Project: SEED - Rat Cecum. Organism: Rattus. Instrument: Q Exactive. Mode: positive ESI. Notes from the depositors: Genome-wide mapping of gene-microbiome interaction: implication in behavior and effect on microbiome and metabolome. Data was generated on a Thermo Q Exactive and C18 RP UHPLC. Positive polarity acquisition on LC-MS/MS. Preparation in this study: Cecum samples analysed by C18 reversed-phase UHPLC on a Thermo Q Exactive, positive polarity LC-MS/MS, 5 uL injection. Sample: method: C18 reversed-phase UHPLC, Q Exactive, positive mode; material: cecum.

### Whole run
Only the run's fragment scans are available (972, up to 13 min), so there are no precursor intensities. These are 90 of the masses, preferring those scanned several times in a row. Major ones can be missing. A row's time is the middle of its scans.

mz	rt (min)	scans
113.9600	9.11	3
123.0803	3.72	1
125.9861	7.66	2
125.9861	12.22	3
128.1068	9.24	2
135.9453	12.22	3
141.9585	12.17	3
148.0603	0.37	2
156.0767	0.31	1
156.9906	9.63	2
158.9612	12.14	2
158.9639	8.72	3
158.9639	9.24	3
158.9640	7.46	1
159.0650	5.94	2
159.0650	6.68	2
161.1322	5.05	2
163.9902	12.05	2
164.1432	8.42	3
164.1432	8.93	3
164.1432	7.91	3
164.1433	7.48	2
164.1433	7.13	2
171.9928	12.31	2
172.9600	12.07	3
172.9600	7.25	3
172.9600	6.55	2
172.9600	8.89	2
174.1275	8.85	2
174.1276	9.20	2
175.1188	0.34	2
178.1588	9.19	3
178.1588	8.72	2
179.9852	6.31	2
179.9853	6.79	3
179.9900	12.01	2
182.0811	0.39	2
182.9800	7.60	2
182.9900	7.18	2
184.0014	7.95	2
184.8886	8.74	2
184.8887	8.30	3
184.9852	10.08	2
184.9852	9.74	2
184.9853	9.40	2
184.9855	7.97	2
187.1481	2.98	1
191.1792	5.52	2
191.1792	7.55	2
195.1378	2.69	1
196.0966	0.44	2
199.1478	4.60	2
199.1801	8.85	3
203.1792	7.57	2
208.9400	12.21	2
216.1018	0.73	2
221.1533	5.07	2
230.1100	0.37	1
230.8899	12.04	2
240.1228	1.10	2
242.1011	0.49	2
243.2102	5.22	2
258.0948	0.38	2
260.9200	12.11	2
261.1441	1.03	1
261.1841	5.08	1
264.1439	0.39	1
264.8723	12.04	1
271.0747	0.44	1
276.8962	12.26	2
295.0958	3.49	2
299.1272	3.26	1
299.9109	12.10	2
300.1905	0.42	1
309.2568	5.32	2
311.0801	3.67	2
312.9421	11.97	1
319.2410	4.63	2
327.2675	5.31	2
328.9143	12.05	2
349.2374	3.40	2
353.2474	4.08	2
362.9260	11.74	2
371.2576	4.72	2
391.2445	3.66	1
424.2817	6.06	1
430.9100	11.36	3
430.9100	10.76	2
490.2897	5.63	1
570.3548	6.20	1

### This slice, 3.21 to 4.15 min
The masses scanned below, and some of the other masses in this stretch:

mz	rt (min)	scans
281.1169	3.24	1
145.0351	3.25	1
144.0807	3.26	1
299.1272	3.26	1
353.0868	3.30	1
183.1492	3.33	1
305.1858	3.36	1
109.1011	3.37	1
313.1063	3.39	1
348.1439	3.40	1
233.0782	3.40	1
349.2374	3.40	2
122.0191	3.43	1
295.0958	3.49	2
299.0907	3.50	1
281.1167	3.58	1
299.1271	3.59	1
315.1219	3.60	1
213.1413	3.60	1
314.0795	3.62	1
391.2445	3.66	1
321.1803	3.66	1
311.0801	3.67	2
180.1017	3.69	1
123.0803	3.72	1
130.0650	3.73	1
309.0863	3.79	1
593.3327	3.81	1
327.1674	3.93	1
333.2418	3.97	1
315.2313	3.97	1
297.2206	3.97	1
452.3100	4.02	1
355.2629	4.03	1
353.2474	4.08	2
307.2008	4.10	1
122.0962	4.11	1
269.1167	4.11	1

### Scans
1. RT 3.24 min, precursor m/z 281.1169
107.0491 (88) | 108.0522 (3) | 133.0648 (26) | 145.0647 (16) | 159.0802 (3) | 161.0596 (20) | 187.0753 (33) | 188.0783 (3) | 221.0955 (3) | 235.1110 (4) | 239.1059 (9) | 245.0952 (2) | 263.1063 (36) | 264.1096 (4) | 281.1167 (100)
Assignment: The ion is C18H17O3+. Confidence 1.00.
Peak assignments:
107.0491 = C7H7O+
133.0648 = C9H9O+
145.0647 = C10H9O+
161.0596 = C10H9O2+
187.0753 = C12H11O2+ (loss of C6H6O)
235.1110 = C17H15O+ (loss of CH2O2)
239.1059 = C16H15O2+ (loss of C2H2O)
263.1063 = C18H15O2+ (loss of H2O)
281.1167 = C18H17O3+ precursor

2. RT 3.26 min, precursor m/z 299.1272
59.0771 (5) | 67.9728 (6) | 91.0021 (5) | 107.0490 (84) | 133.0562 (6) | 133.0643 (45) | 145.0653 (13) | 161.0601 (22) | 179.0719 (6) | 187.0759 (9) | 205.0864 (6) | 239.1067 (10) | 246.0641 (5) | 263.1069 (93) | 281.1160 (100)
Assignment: [M+H]+, C18H18O4, O=C1OCC(Cc2cccc(O)c2)C1Cc1cccc(O)c1, Enterolactone [level 2] Regioisomers cannot be ruled out by MS2. Compound class: Furanoid lignans.
Peak assignments:
107.0490 = C7H7O+ from *Cc1cccc(O)c1
133.0643 = C9H9O+
145.0653 = C10H9O+
161.0601 = C10H9O2+
187.0759 = C12H11O2+
205.0864 = C12H13O3+ (loss of C6H6O)
239.1067 = C16H15O2+ (loss of C2H4O2)
263.1069 = C18H15O2+ (loss of 2 H2O)
281.1160 = C18H17O3+ (loss of H2O)

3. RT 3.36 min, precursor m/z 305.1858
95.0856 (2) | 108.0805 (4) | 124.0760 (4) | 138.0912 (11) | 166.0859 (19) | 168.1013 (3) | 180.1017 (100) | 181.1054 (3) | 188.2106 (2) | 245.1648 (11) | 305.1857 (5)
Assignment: The ion is C17H25N2O3+. Confidence 0.98.
Peak assignments:
124.0760 = C7H10NO+
138.0912 = C8H12NO+
166.0859 = C9H12NO2+
180.1017 = C10H14NO2+
245.1648 = C15H21N2O+ (loss of C2H4O2)
305.1857 = C17H25N2O3+ precursor

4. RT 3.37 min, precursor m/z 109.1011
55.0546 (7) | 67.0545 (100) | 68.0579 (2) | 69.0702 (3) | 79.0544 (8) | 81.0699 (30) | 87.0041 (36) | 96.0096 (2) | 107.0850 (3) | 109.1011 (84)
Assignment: The ion is C8H13+. Confidence 1.00.
Peak assignments:
55.0546 = C4H7+ (loss of C4H6)
67.0545 = C5H7+ (loss of C3H6)
79.0544 = C6H7+ (loss of C2H6)
81.0699 = C6H9+ (loss of C2H4)
109.1011 = C8H13+ precursor

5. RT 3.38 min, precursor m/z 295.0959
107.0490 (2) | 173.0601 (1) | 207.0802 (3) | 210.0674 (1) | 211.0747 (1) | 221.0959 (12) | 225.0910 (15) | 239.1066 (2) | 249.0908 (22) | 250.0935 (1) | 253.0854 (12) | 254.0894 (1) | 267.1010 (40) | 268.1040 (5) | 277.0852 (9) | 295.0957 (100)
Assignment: The ion is C18H15O4+. Confidence 1.00.
Peak assignments:
107.0490 = C7H7O+
207.0802 = C15H11O+ (loss of C3H4O3)
221.0959 = C16H13O+ (loss of C2H2O3)
225.0910 = C15H13O2+ (loss of C3H2O2)
239.1066 = C16H15O2+ (loss of C2O2)
249.0908 = C17H13O2+ (loss of CH2O2)
253.0854 = C16H13O3+ (loss of C2H2O)
267.1010 = C17H15O3+ (loss of CO)
277.0852 = C18H13O3+ (loss of H2O)
295.0957 = C18H15O4+ precursor

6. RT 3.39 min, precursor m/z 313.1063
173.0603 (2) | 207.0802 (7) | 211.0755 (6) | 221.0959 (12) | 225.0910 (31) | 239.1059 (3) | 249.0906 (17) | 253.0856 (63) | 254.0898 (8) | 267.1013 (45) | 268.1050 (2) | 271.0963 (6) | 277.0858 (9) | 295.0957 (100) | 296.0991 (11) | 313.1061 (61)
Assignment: Ion C18H17O5+, likely [M+H]+ of C18H16O5; structure open. Confidence 0.90.
Peak assignments:
207.0802 = C15H11O+
211.0755 = C14H11O2+
221.0959 = C16H13O+ (loss of C2H4O4)
225.0910 = C15H13O2+ (loss of C3H4O3)
249.0906 = C17H13O2+ (loss of CH2O2 + H2O)
253.0856 = C16H13O3+ (loss of C2H4O2)
267.1013 = C17H15O3+ (loss of CH2O2)
271.0963 = C16H15O4+ (loss of C2H2O)
277.0858 = C18H13O3+ (loss of 2 H2O)
295.0957 = C18H15O4+ (loss of H2O)
313.1061 = C18H17O5+ precursor

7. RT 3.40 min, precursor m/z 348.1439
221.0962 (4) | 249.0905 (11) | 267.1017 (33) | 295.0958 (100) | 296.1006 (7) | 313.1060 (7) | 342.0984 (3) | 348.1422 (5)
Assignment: The ion is C18H22NO6+. Confidence 0.99.
Peak assignments:
249.0905 = C17H13O2+
267.1017 = C17H15O3+
295.0958 = C18H15O4+ (loss of 2 H2O + NH3)
313.1060 = C18H17O5+ (loss of H2O + NH3)
348.1422 = C18H22NO6+ precursor

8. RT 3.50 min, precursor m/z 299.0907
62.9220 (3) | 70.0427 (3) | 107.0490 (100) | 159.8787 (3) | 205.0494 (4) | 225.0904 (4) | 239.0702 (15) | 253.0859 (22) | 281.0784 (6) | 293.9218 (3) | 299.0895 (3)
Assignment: The ion is C17H15O5+. Confidence 1.00.
Peak assignments:
107.0490 = C7H7O+
239.0702 = C15H11O3+ (loss of C2H4O2)
253.0859 = C16H13O3+ (loss of CH2O2)
299.0895 = C17H15O5+ precursor

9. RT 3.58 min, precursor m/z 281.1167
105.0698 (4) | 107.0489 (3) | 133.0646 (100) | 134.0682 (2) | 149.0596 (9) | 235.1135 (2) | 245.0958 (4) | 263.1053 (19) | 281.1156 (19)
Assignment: The ion is C18H17O3+. Confidence 0.98. Class: Furanoid lignans.
Peak assignments:
133.0646 = C9H9O+
149.0596 = C9H9O2+
263.1053 = C18H15O2+ (loss of H2O)
281.1156 = C18H17O3+ precursor

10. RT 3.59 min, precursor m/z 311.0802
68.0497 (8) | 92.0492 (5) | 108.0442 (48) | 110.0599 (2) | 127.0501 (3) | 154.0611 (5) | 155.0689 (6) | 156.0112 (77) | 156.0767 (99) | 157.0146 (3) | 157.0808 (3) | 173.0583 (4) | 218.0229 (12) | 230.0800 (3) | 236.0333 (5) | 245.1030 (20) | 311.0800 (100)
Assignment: C12H14N4O4S, seen as [M+H]+. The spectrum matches Sulfadimethoxine, COc1cc(NS(=O)(=O)c2ccc(N)cc2)nc(OC)n1 (MSI level 2). The spectrum does not separate it from Sulfadoxine (COc1ncnc(NS(=O)(=O)c2ccc(N)cc2)c1OC). Belongs to Benzenoids > Benzene and substituted derivatives.
Peak assignments:
92.0492 = C6H6N+
108.0442 = C6H6NO+
110.0599 = C6H8NO+
127.0501 = C5H7N2O2+
154.0611 = C6H8N3O2+
156.0112 = C6H6NO2S+
156.0767 = C6H10N3O2+
218.0229 = C6H8N3O4S+ (loss of C6H7N)
245.1030 = C12H13N4O2+ (loss of H2O2S)
311.0800 = C12H15N4O4S+ precursor

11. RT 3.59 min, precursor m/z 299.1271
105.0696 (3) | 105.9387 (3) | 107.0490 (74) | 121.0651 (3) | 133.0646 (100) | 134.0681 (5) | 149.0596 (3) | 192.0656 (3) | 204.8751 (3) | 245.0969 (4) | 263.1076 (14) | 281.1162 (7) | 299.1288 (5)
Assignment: Neutral formula C18H18O4 ([M+H]+); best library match Enterolactone, SMILES O=C1OCC(Cc2cccc(O)c2)C1Cc1cccc(O)c1. Regioisomers cannot be ruled out by MS2. (Furanoid lignans).
Peak assignments:
105.0696 = C8H9+
107.0490 = C7H7O+ from *Cc1cccc(O)c1
121.0651 = C8H9O+
133.0646 = C9H9O+
149.0596 = C9H9O2+
245.0969 = C18H13O+ (loss of 3 H2O)
263.1076 = C18H15O2+ (loss of 2 H2O)
281.1162 = C18H17O3+ (loss of H2O)
299.1288 = C18H19O4+ precursor

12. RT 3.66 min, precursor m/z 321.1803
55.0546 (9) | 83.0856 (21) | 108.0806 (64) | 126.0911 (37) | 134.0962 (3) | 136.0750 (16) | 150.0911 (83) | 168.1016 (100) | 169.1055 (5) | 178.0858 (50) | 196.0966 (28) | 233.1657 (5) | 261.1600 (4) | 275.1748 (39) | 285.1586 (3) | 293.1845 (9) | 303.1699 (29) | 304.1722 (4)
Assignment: Ion C17H25N2O4+, likely [M+H]+ of C17H24N2O4; structure open. Confidence 0.92.
Peak assignments:
55.0546 = C4H7+
83.0856 = C6H11+
108.0806 = C7H10N+
126.0911 = C7H12NO+
136.0750 = C8H10NO+
150.0911 = C9H12NO+
168.1016 = C9H14NO2+
178.0858 = C10H12NO2+
196.0966 = C10H14NO3+
261.1600 = C15H21N2O2+ (loss of C2H4O2)
275.1748 = C16H23N2O2+ (loss of CH2O2)
293.1845 = C16H25N2O3+ (loss of CO)
303.1699 = C17H23N2O3+ (loss of H2O)

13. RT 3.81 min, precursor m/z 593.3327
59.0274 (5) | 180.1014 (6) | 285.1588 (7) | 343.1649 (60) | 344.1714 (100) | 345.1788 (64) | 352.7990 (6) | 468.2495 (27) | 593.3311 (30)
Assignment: Ion C33H45N4O6+, likely [M+H]+ of C33H44N4O6; structure open. Confidence 0.98. Class: Tetrapyrroles and derivatives.
Peak assignments:
180.1014 = C10H14NO2+
285.1588 = C17H21N2O2+
343.1649 = C19H23N2O4+
344.1714 = C19H24N2O4+•
468.2495 = C26H34N3O5+
593.3311 = C33H45N4O6+ precursor
Structure candidates for C33H44N4O6 [M+H]+, most likely first:
Urobilinogen, CCC1=C(C)C(Cc2[nH]c(Cc3[nH]c(CC4NC(=O)C(C)=C4CC)c(C)c3CCC(=O)O)c(CCC(=O)O)c2C)NC1=O (49%)
CCC=C(C)C(CC1=NC(=Cc2[nH]c(CC3NC(=O)C(C)=C3CC)c(C)c2CCC(=O)O)C(CCC(=O)O)=C1C)NC=O (4%)
something else (47%)

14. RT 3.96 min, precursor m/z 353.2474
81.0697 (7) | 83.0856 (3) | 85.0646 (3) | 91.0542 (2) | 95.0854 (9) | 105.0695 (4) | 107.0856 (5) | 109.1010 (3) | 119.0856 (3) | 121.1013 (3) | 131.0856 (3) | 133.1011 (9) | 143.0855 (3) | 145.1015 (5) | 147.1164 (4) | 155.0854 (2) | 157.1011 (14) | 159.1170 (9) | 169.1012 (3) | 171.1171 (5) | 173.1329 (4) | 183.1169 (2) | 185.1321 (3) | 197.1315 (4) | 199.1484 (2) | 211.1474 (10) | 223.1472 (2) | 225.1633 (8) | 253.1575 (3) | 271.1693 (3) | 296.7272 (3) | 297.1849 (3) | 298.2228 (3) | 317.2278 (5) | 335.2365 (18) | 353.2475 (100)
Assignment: The ion is C24H33O2+. Confidence 0.99. Class: Steroids and steroid derivatives.
Peak assignments:
81.0697 = C6H9+
83.0856 = C6H11+
85.0646 = C5H9O+
91.0542 = C7H7+
95.0854 = C7H11+
105.0695 = C8H9+
107.0856 = C8H11+
109.1010 = C8H13+
119.0856 = C9H11+
121.1013 = C9H13+
131.0856 = C10H11+
133.1011 = C10H13+
143.0855 = C11H11+
145.1015 = C11H13+
147.1164 = C11H15+
155.0854 = C12H11+
157.1011 = C12H13+
159.1170 = C12H15+
169.1012 = C13H13+
171.1171 = C13H15+
173.1329 = C13H17+
183.1169 = C14H15+
185.1321 = C14H17+
197.1315 = C15H17+
199.1484 = C15H19+
211.1474 = C16H19+
223.1472 = C17H19+
225.1633 = C17H21+
253.1575 = C18H21O+
271.1693 = C18H23O2+ (loss of C6H10)
297.1849 = C20H25O2+ (loss of C4H8)
335.2365 = C24H31O+ (loss of H2O)
353.2475 = C24H33O2+ precursor

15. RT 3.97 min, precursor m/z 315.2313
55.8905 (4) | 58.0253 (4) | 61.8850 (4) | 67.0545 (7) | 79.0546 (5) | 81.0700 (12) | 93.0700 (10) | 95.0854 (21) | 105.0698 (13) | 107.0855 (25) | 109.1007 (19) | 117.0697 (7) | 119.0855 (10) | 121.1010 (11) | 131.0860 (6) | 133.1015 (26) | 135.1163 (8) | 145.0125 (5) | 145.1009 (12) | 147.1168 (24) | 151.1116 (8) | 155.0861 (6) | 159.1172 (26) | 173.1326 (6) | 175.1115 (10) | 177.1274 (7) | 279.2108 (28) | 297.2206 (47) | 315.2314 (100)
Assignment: The ion is C21H31O2+. Confidence 1.00. Class: Steroids and steroid derivatives.
Peak assignments:
67.0545 = C5H7+
79.0546 = C6H7+
81.0700 = C6H9+
93.0700 = C7H9+
95.0854 = C7H11+
105.0698 = C8H9+
107.0855 = C8H11+
109.1007 = C8H13+
117.0697 = C9H9+
119.0855 = C9H11+
121.1010 = C9H13+
131.0860 = C10H11+
133.1015 = C10H13+
135.1163 = C10H15+
145.1009 = C11H13+
147.1168 = C11H15+
151.1116 = C10H15O+
155.0861 = C12H11+
159.1172 = C12H15+
173.1326 = C13H17+
175.1115 = C12H15O+
177.1274 = C12H17O+
279.2108 = C21H27+ (loss of 2 H2O)
297.2206 = C21H29O+ (loss of H2O)
315.2314 = C21H31O2+ precursor

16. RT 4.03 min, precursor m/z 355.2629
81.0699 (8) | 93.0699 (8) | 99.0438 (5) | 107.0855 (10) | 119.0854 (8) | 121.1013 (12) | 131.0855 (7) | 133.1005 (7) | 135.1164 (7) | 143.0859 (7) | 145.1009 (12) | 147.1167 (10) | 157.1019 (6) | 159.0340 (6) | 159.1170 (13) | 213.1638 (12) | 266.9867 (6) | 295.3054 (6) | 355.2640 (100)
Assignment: The ion is C24H35O2+. Confidence 0.99. Class: Steroids and steroid derivatives.
Peak assignments:
81.0699 = C6H9+
93.0699 = C7H9+
99.0438 = C5H7O2+
107.0855 = C8H11+
119.0854 = C9H11+
121.1013 = C9H13+
131.0855 = C10H11+
133.1005 = C10H13+
135.1164 = C10H15+
143.0859 = C11H11+
145.1009 = C11H13+
147.1167 = C11H15+
157.1019 = C12H13+
159.1170 = C12H15+
213.1638 = C16H21+
355.2640 = C24H35O2+ precursor
Structure candidates for C24H38O4 [M+H-2H2O]+, most likely first:
3beta,12alpha-Dihydroxychol-5-en-24-oic Acid, CC(CCC(=O)O)C1CCC2C3CC=C4CC(O)CCC4(C)C3CC(O)C12C (7%)
3beta-Hydroxy-11-oxo-5beta-cholan-24-oic Acid, CC(CCC(=O)O)C1CCC2C3CCC4CC(O)CCC4(C)C3C(=O)CC12C (4%)
something else (89%)

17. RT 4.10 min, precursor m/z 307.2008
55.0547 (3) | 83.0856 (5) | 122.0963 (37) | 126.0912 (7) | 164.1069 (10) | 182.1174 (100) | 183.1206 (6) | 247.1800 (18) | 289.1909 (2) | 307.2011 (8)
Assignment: Best ion formula, uncertain: C17H27N2O3+. Confidence 0.51.
Peak assignments:
83.0856 = C6H11+
122.0963 = C8H12N+
126.0912 = C7H12NO+
164.1069 = C10H14NO+
182.1174 = C10H16NO2+
247.1800 = C15H23N2O+ (loss of C2H4O2)
307.2011 = C17H27N2O3+ precursor

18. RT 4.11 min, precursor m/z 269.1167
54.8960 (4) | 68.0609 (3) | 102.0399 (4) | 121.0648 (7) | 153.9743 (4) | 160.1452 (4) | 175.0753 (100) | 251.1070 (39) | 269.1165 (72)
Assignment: The ion is C17H17O3+. Confidence 1.00.
Peak assignments:
121.0648 = C8H9O+
175.0753 = C11H11O2+ (loss of C6H6O)
251.1070 = C17H15O2+ (loss of H2O)
269.1165 = C17H17O3+ precursor

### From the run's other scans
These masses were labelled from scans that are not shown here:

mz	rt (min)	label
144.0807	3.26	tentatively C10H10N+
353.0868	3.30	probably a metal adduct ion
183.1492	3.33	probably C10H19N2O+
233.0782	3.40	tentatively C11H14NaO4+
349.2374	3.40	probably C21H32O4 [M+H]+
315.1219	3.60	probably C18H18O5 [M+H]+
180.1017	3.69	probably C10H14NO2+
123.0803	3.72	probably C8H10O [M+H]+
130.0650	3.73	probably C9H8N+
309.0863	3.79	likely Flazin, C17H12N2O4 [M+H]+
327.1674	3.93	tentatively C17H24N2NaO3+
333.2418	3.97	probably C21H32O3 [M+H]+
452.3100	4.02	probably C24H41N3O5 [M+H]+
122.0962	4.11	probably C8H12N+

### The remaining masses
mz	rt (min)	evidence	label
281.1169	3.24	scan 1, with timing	probably [M+H-H2O]+ of the molecule that gives 299.1272 (putatively Enterolactone)
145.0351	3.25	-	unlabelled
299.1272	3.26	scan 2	putatively Enterolactone, C18H18O4 [M+H]+
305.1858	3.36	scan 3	C17H25N2O3+
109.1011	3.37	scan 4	C8H13+
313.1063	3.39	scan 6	probably C18H16O5 [M+H]+
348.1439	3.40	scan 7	C18H22NO6+
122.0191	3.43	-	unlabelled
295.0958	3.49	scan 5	C18H15O4+
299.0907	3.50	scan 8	C17H15O5+
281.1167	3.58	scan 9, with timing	probably [M+H-H2O]+ of the molecule that gives 299.1271 (putatively Enterolactone)
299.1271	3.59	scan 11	putatively Enterolactone, C18H18O4 [M+H]+
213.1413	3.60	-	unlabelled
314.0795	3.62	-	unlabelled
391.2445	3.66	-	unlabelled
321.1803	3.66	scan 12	probably C17H24N2O4 [M+H]+
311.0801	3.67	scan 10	putatively Sulfadimethoxine or an isomer, C12H14N4O4S [M+H]+, often an added standard
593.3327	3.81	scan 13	probably C33H44N4O6 [M+H]+
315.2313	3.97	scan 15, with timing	probably [M+H-H2O]+ of the molecule that gives 333.2418 (C21H32O3)
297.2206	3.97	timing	probably [M+H-2H2O]+ of the molecule that gives 333.2418 (C21H32O3)
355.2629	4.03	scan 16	C24H35O2+
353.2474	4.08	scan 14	C24H33O2+
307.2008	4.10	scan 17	tentatively C17H27N2O3+
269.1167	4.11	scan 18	C17H17O3+

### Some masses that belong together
- At 3.26 min, 2 masses probably come from one molecule, putatively Enterolactone (C18H18O4): 299.1272 [M+H]+ and 281.1169 [M+H-H2O]+.
- At 3.59 min, 2 masses probably come from one molecule, putatively Enterolactone (C18H18O4): 299.1271 [M+H]+ and 281.1167 [M+H-H2O]+.
- At 3.97 min, 3 masses probably come from one molecule, C21H32O3: 333.2418 [M+H]+, 315.2313 [M+H-H2O]+ and 297.2206 [M+H-2H2O]+.